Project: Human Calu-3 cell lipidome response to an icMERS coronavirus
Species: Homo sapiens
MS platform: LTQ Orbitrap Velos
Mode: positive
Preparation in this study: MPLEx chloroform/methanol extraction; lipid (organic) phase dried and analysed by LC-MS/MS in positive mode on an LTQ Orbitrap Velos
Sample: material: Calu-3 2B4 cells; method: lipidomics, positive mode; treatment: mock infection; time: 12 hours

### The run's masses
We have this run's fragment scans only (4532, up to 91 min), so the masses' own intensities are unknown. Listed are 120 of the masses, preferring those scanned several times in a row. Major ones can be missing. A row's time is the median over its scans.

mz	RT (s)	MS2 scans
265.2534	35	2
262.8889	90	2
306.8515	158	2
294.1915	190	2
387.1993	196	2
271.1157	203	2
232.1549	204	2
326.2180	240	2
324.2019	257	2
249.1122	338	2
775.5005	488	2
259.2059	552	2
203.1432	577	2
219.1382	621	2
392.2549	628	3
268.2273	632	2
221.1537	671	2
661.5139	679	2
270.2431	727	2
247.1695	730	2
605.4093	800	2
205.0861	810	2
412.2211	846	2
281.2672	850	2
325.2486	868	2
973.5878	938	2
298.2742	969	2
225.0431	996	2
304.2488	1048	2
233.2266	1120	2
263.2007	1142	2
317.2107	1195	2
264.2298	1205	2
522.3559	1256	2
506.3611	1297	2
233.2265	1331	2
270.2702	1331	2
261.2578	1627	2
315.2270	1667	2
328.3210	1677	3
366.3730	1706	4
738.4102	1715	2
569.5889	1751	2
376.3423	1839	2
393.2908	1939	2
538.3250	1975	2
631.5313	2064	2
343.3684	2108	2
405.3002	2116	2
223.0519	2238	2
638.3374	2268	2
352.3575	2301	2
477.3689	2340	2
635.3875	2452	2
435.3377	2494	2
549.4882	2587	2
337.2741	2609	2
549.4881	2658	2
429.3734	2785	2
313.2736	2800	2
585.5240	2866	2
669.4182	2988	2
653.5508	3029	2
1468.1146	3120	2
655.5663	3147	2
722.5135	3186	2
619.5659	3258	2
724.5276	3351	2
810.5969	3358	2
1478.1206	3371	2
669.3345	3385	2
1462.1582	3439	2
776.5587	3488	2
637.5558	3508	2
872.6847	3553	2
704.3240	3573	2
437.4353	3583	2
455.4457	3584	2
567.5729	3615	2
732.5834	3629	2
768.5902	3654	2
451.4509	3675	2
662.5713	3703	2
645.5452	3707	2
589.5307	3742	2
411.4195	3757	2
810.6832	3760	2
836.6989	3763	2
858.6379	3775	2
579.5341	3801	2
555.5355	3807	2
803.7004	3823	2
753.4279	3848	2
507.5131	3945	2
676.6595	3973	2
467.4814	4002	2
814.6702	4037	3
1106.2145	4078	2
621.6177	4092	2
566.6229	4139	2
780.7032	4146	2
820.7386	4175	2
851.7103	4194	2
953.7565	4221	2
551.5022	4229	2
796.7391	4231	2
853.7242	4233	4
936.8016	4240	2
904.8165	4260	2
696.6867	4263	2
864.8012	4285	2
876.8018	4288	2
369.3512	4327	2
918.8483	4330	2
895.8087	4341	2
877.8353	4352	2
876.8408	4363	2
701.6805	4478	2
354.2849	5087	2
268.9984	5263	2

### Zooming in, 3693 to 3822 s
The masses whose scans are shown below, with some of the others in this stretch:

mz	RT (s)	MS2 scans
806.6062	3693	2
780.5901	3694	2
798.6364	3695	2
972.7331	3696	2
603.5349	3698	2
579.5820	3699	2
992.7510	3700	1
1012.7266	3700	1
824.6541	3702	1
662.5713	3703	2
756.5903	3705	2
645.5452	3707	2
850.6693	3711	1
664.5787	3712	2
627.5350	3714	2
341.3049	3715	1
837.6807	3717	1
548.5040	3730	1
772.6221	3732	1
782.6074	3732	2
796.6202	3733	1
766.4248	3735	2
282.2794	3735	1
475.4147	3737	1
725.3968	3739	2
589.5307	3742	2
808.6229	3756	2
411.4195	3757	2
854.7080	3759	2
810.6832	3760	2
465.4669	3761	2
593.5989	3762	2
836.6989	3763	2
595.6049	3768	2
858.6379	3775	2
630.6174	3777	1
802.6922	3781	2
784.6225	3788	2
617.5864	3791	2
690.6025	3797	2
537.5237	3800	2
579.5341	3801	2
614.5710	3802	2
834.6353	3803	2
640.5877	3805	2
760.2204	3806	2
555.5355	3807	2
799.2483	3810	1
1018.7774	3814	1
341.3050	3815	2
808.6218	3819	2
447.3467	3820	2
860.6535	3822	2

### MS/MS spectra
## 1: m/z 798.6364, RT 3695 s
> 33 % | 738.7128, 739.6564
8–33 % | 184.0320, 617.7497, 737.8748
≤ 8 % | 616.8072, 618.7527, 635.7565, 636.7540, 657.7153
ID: Tentative composition C46H89NO7P+. A better scan would help confirm this. Some main peaks are unassigned, so the spectrum may be mixed.

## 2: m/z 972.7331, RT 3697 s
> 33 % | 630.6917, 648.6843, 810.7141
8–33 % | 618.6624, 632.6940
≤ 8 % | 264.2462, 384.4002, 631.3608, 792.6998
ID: Ion C54H102NO13+, likely [M+H]+ of C54H101NO13; structure open. A better scan would help confirm this.
Assigned peaks: 810.7141 C53H94O5+•; 630.6917 C44H88N+

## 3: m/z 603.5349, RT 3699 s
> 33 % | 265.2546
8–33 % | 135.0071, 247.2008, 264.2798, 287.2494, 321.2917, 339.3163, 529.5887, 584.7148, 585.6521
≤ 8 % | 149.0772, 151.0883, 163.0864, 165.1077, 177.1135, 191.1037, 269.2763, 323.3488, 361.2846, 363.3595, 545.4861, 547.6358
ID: Tentative composition C39H71O4+.

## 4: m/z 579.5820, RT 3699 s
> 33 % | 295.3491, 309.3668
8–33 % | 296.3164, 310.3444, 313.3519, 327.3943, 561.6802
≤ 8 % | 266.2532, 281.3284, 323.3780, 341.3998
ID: Ion formula C37H75N2O2+; adduct and structure open. A better scan would help confirm this. Some main peaks are unassigned, so the spectrum may be mixed.

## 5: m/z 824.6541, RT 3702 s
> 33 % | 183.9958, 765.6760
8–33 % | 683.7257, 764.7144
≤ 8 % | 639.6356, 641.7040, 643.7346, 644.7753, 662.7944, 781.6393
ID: Tentative composition C48H91NO7P+. A better scan would help confirm this.

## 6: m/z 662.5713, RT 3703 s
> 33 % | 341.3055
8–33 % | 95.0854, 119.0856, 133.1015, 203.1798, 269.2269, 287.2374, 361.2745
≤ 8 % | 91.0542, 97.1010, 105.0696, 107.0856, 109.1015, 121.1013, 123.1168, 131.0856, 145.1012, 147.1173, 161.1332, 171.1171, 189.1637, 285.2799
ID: Lipid DG 18:0_20:4 (C41H72O5, [M+NH4]+), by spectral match. Double-bond positions are not determined. Compound class: diacylglycerol.
Assigned peaks: 361.2745 C23H37O3+; 341.3055 C21H41O3+; 287.2374 C20H31O+; 285.2799 C18H37O2+; 269.2269 C20H29+; 203.1798 C15H23+; 189.1637 C14H21+; 171.1171 C13H15+; 161.1332 C12H17+; 147.1173 C11H15+; 145.1012 C11H13+; 133.1015 C10H13+; 131.0856 C10H11+; 123.1168 C9H15+; 121.1013 C9H13+; 119.0856 C9H11+; 109.1015 C8H13+; 107.0856 C8H11+; 105.0696 C8H9+; 97.1010 C7H13+; 95.0854 C7H11+; 91.0542 C7H7+

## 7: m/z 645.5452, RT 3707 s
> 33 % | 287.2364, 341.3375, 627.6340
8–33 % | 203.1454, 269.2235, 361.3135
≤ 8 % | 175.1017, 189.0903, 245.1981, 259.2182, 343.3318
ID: Comes out with scan 6, and the two masses fit one molecule, C41H72O5, as [M+NH4]+ there and [M+H]+ here. The ion is then C41H73O5+.

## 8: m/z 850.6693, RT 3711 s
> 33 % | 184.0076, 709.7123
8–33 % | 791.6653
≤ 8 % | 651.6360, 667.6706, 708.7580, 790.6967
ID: Ion C50H93NO7P+, likely [M+H]+ of C50H92NO7P; structure open. A better scan would help confirm this.
Assigned peaks: 709.7123 C49H91NO+•

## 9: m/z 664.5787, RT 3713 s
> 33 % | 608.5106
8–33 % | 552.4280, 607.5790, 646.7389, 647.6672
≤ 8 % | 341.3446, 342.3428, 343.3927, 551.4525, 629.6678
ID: Tentative composition C41H76NO5+. The selected precursor is its M+2 isotope peak.

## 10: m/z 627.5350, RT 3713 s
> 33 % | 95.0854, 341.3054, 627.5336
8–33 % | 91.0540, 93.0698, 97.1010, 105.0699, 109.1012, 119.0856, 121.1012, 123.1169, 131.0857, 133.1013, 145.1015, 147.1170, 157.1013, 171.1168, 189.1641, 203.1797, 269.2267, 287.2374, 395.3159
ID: Ion C41H71O4+, likely [M+H-H2O]+ of C41H72O5; structure open. Likely class: Glycerolipids.
Assigned peaks: 627.5336 C41H71O4+ precursor; 395.3159 C24H43O4+; 341.3054 C21H41O3+; 287.2374 C20H31O+; 269.2267 C20H29+; 203.1797 C15H23+; 189.1641 C14H21+; 171.1168 C13H15+; 157.1013 C12H13+; 147.1170 C11H15+; 145.1015 C11H13+; 133.1013 C10H13+; 131.0857 C10H11+; 123.1169 C9H15+; 121.1012 C9H13+; 119.0856 C9H11+; 109.1012 C8H13+; 105.0699 C8H9+; 97.1010 C7H13+; 95.0854 C7H11+; 93.0698 C7H9+; 91.0540 C7H7+

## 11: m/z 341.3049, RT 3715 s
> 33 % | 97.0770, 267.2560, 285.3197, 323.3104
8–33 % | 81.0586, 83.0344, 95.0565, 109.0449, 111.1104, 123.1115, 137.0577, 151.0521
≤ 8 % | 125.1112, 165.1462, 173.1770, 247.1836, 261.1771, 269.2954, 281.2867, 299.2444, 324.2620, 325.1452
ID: Tentative composition C21H41O3+. A better scan would help confirm this.

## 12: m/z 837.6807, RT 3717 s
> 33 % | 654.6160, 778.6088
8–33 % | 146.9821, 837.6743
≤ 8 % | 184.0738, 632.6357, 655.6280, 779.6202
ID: Probably SM 42:1;O2, C47H95N2O6P, as [M+Na]+.
Assigned peaks: 837.6743 C47H95N2NaO6P+ precursor; 778.6088 C44H86NNaO6P+ (C3H9N lost); 654.6160 C42H81NNaO2+; 632.6357 C42H82NO2+; 146.9821 C2H5NaO4P+

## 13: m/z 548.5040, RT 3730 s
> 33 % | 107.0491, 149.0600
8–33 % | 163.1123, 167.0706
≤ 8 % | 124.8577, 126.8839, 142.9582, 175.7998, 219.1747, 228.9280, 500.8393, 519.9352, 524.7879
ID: Likely Irganox 1076, CCCCCCCCCCCCCCCCCCOC(=O)CCc1cc(C(C)(C)C)c(O)c(C(C)(C)C)c1 or a close isomer (C35H62O3, [M+NH4]+). Likely class: Fatty Acyls.
Assigned peaks: 167.0706 C9H11O3+; 163.1123 C11H15O+; 149.0600 C9H9O2+; 107.0491 C7H7O+

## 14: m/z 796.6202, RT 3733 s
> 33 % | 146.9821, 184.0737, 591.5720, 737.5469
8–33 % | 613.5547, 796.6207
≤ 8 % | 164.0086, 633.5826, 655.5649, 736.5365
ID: Tentative composition C44H88NNaO7P+. Likely class: Glycerophospholipids.
Assigned peaks: 796.6207 C44H88NNaO7P+ precursor; 737.5469 C41H79NaO7P+ (C3H9N lost); 146.9821 C2H5NaO4P+

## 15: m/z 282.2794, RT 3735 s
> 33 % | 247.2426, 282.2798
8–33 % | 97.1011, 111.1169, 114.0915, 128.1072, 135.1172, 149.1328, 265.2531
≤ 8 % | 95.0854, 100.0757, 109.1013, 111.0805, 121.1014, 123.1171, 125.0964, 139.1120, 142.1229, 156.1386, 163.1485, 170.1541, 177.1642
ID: Tentatively the lipid FA 18:1 amide (C18H35NO, [M+H]+).
Assigned peaks: 282.2798 C18H36NO+ precursor; 265.2531 C18H33O+ (NH3 lost); 247.2426 C18H31+ (H2O + NH3 lost); 170.1541 C10H20NO+; 156.1386 C9H18NO+; 149.1328 C11H17+; 142.1229 C8H16NO+; 139.1120 C9H15O+; 135.1172 C10H15+; 128.1072 C7H14NO+; 125.0964 C8H13O+; 123.1171 C9H15+; 121.1014 C9H13+; 114.0915 C6H12NO+; 111.1169 C8H15+; 111.0805 C7H11O+; 109.1013 C8H13+; 100.0757 C5H10NO+; 97.1011 C7H13+; 95.0854 C7H11+

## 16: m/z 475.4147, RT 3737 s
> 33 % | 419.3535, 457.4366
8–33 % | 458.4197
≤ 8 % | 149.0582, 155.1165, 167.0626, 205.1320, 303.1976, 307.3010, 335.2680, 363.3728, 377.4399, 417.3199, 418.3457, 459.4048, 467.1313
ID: Tentative composition C31H55O3+. Likely class: Prenol lipids.
Assigned peaks: 419.3535 C27H47O3+ (C4H8 lost)

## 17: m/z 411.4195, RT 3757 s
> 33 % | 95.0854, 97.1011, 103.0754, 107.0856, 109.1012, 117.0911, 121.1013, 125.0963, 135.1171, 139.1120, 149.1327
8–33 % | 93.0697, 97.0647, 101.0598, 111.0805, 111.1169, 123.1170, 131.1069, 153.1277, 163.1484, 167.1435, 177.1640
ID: Ion C27H55O2+, likely [M+H]+ of C27H54O2; structure open.
Candidates for C27H54O2 [M+H]+, with the chance of each: 0.33 Methyl hexacosanoate, CCCCCCCCCCCCCCCCCCCCCCCCCC(=O)OC; 0.03 3-methylbutyl docosanoate, CCCCCCCCCCCCCCCCCCCCCC(=O)OCCC(C)C; 0.64 not listed
Assigned peaks: 177.1640 C13H21+; 167.1435 C11H19O+; 163.1484 C12H19+; 153.1277 C10H17O+; 149.1327 C11H17+; 139.1120 C9H15O+; 135.1171 C10H15+; 131.1069 C7H15O2+; 125.0963 C8H13O+; 123.1170 C9H15+; 121.1013 C9H13+; 117.0911 C6H13O2+; 111.1169 C8H15+; 111.0805 C7H11O+; 109.1012 C8H13+; 107.0856 C8H11+; 103.0754 C5H11O2+; 101.0598 C5H9O2+; 97.1011 C7H13+; 97.0647 C6H9O+; 95.0854 C7H11+; 93.0697 C7H9+

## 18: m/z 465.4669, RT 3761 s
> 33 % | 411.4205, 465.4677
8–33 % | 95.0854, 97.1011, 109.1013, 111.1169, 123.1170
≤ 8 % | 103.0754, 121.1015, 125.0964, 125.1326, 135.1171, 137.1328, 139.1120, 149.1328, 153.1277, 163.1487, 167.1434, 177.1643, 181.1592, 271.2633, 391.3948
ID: Tentative composition C31H61O2+. Another ion of the same compound would help confirm this.
Assigned peaks: 465.4677 C31H61O2+ precursor; 411.4205 C27H55O2+ (C4H6 lost); 391.3948 C27H51O+ (C4H10O lost); 181.1592 C12H21O+; 177.1643 C13H21+; 167.1434 C11H19O+; 163.1487 C12H19+; 153.1277 C10H17O+; 149.1328 C11H17+; 139.1120 C9H15O+; 137.1328 C10H17+; 135.1171 C10H15+; 125.1326 C9H17+; 125.0964 C8H13O+; 123.1170 C9H15+; 121.1015 C9H13+; 111.1169 C8H15+; 109.1013 C8H13+; 103.0754 C5H11O2+; 97.1011 C7H13+; 95.0854 C7H11+

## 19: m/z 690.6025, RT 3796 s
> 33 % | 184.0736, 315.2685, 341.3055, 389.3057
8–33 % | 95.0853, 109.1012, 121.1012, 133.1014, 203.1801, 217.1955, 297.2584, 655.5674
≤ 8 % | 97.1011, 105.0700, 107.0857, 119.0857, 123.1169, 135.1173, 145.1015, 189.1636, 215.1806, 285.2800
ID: DG 18:0_22:4, C43H76O5, [M+NH4]+; diacylglycerol by its class-specific fragments.
Assigned peaks: 655.5674 C43H75O4+ (H2O + NH3 lost); 389.3057 C25H41O3+; 341.3055 C21H41O3+; 315.2685 C22H35O+; 297.2584 C22H33+; 285.2800 C18H37O2+; 217.1955 C16H25+; 215.1806 C16H23+; 203.1801 C15H23+; 189.1636 C14H21+; 145.1015 C11H13+; 135.1173 C10H15+; 133.1014 C10H13+; 123.1169 C9H15+; 121.1012 C9H13+; 119.0857 C9H11+; 109.1012 C8H13+; 107.0857 C8H11+; 105.0700 C8H9+; 97.1011 C7H13+; 95.0853 C7H11+

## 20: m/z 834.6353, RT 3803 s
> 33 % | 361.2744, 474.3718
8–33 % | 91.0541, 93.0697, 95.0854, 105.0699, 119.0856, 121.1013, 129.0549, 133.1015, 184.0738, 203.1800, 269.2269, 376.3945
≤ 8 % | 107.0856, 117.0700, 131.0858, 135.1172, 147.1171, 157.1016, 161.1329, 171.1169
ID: Ion formula C49H89NO7P+; adduct and structure open.
Assigned peaks: 474.3718 C26H53NO4P+; 376.3945 C26H50N+; 361.2744 C23H37O3+; 269.2269 C20H29+; 203.1800 C15H23+; 184.0738 C5H15NO4P+; 171.1169 C13H15+; 161.1329 C12H17+; 157.1016 C12H13+; 147.1171 C11H15+; 135.1172 C10H15+; 133.1015 C10H13+; 131.0858 C10H11+; 129.0549 C6H9O3+; 121.1013 C9H13+; 119.0856 C9H11+; 117.0700 C9H9+; 107.0856 C8H11+; 105.0699 C8H9+; 95.0854 C7H11+; 93.0697 C7H9+; 91.0541 C7H7+

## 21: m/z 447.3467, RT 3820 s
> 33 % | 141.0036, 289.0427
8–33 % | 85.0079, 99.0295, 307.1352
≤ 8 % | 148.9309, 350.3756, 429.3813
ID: Tentative composition C28H47O4+. Some main peaks are unassigned, so the spectrum may be mixed.

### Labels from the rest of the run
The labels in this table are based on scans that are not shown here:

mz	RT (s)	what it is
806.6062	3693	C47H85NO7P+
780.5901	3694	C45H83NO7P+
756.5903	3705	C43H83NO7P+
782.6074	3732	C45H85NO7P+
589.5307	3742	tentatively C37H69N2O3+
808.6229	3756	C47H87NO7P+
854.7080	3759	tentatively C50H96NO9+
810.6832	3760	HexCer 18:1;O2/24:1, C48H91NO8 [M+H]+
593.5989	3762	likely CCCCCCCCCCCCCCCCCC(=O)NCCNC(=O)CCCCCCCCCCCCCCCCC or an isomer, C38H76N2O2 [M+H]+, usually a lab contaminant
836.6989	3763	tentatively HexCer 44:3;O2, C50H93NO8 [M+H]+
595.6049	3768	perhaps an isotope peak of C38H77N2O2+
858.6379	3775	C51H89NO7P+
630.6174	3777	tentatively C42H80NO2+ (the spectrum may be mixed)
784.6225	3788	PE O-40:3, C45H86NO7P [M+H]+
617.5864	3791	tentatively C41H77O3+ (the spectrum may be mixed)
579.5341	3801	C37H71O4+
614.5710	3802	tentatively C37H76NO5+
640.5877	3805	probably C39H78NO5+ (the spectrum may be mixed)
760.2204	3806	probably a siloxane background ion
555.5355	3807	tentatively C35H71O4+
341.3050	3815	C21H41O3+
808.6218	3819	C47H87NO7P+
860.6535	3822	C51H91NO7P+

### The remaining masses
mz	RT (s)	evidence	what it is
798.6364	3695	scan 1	tentatively C46H89NO7P+ (the spectrum may be mixed)
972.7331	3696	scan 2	probably C54H101NO13 [M+H]+
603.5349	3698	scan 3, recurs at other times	tentatively C39H71O4+ (perhaps background, or a peak's tail)
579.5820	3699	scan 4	probably C37H75N2O2+ (the spectrum may be mixed)
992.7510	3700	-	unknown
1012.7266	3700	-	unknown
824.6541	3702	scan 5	tentatively C48H91NO7P+
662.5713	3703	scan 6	putatively DG 18:0_20:4, C41H72O5 [M+NH4]+
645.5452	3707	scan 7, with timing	probably [M+H]+ of the molecule that gives 662.5713 (putatively DG 18:0_20:4)
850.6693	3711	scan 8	probably C50H92NO7P [M+H]+
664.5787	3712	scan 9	perhaps an isotope peak of C41H76NO5+
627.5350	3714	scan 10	probably C41H72O5 [M+H-H2O]+
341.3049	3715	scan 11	tentatively C21H41O3+
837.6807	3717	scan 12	likely SM 42:1;O2, C47H95N2O6P [M+Na]+
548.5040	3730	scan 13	likely Irganox 1076 or an isomer, C35H62O3 [M+NH4]+, usually a lab contaminant
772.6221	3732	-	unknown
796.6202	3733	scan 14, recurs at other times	tentatively C44H88NNaO7P+ (perhaps background, or a peak's tail)
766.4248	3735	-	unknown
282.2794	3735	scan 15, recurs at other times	tentatively FA 18:1 amide, C18H35NO [M+H]+, usually a lab contaminant (perhaps background, or a peak's tail)
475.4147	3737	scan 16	tentatively C31H55O3+
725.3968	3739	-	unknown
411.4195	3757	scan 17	probably C27H54O2 [M+H]+
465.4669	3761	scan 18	tentatively C31H61O2+
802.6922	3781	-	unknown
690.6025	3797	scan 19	DG 18:0_22:4, C43H76O5 [M+NH4]+
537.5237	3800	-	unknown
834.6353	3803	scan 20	C49H89NO7P+
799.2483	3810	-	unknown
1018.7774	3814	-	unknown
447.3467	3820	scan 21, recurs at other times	tentatively C28H47O4+ (the spectrum may be mixed) (perhaps background, or a peak's tail)

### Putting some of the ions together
- At 3703 s, 2 masses probably come from one molecule, putatively DG 18:0_20:4 (C41H72O5): 662.5713 [M+NH4]+ and 645.5452 [M+H]+.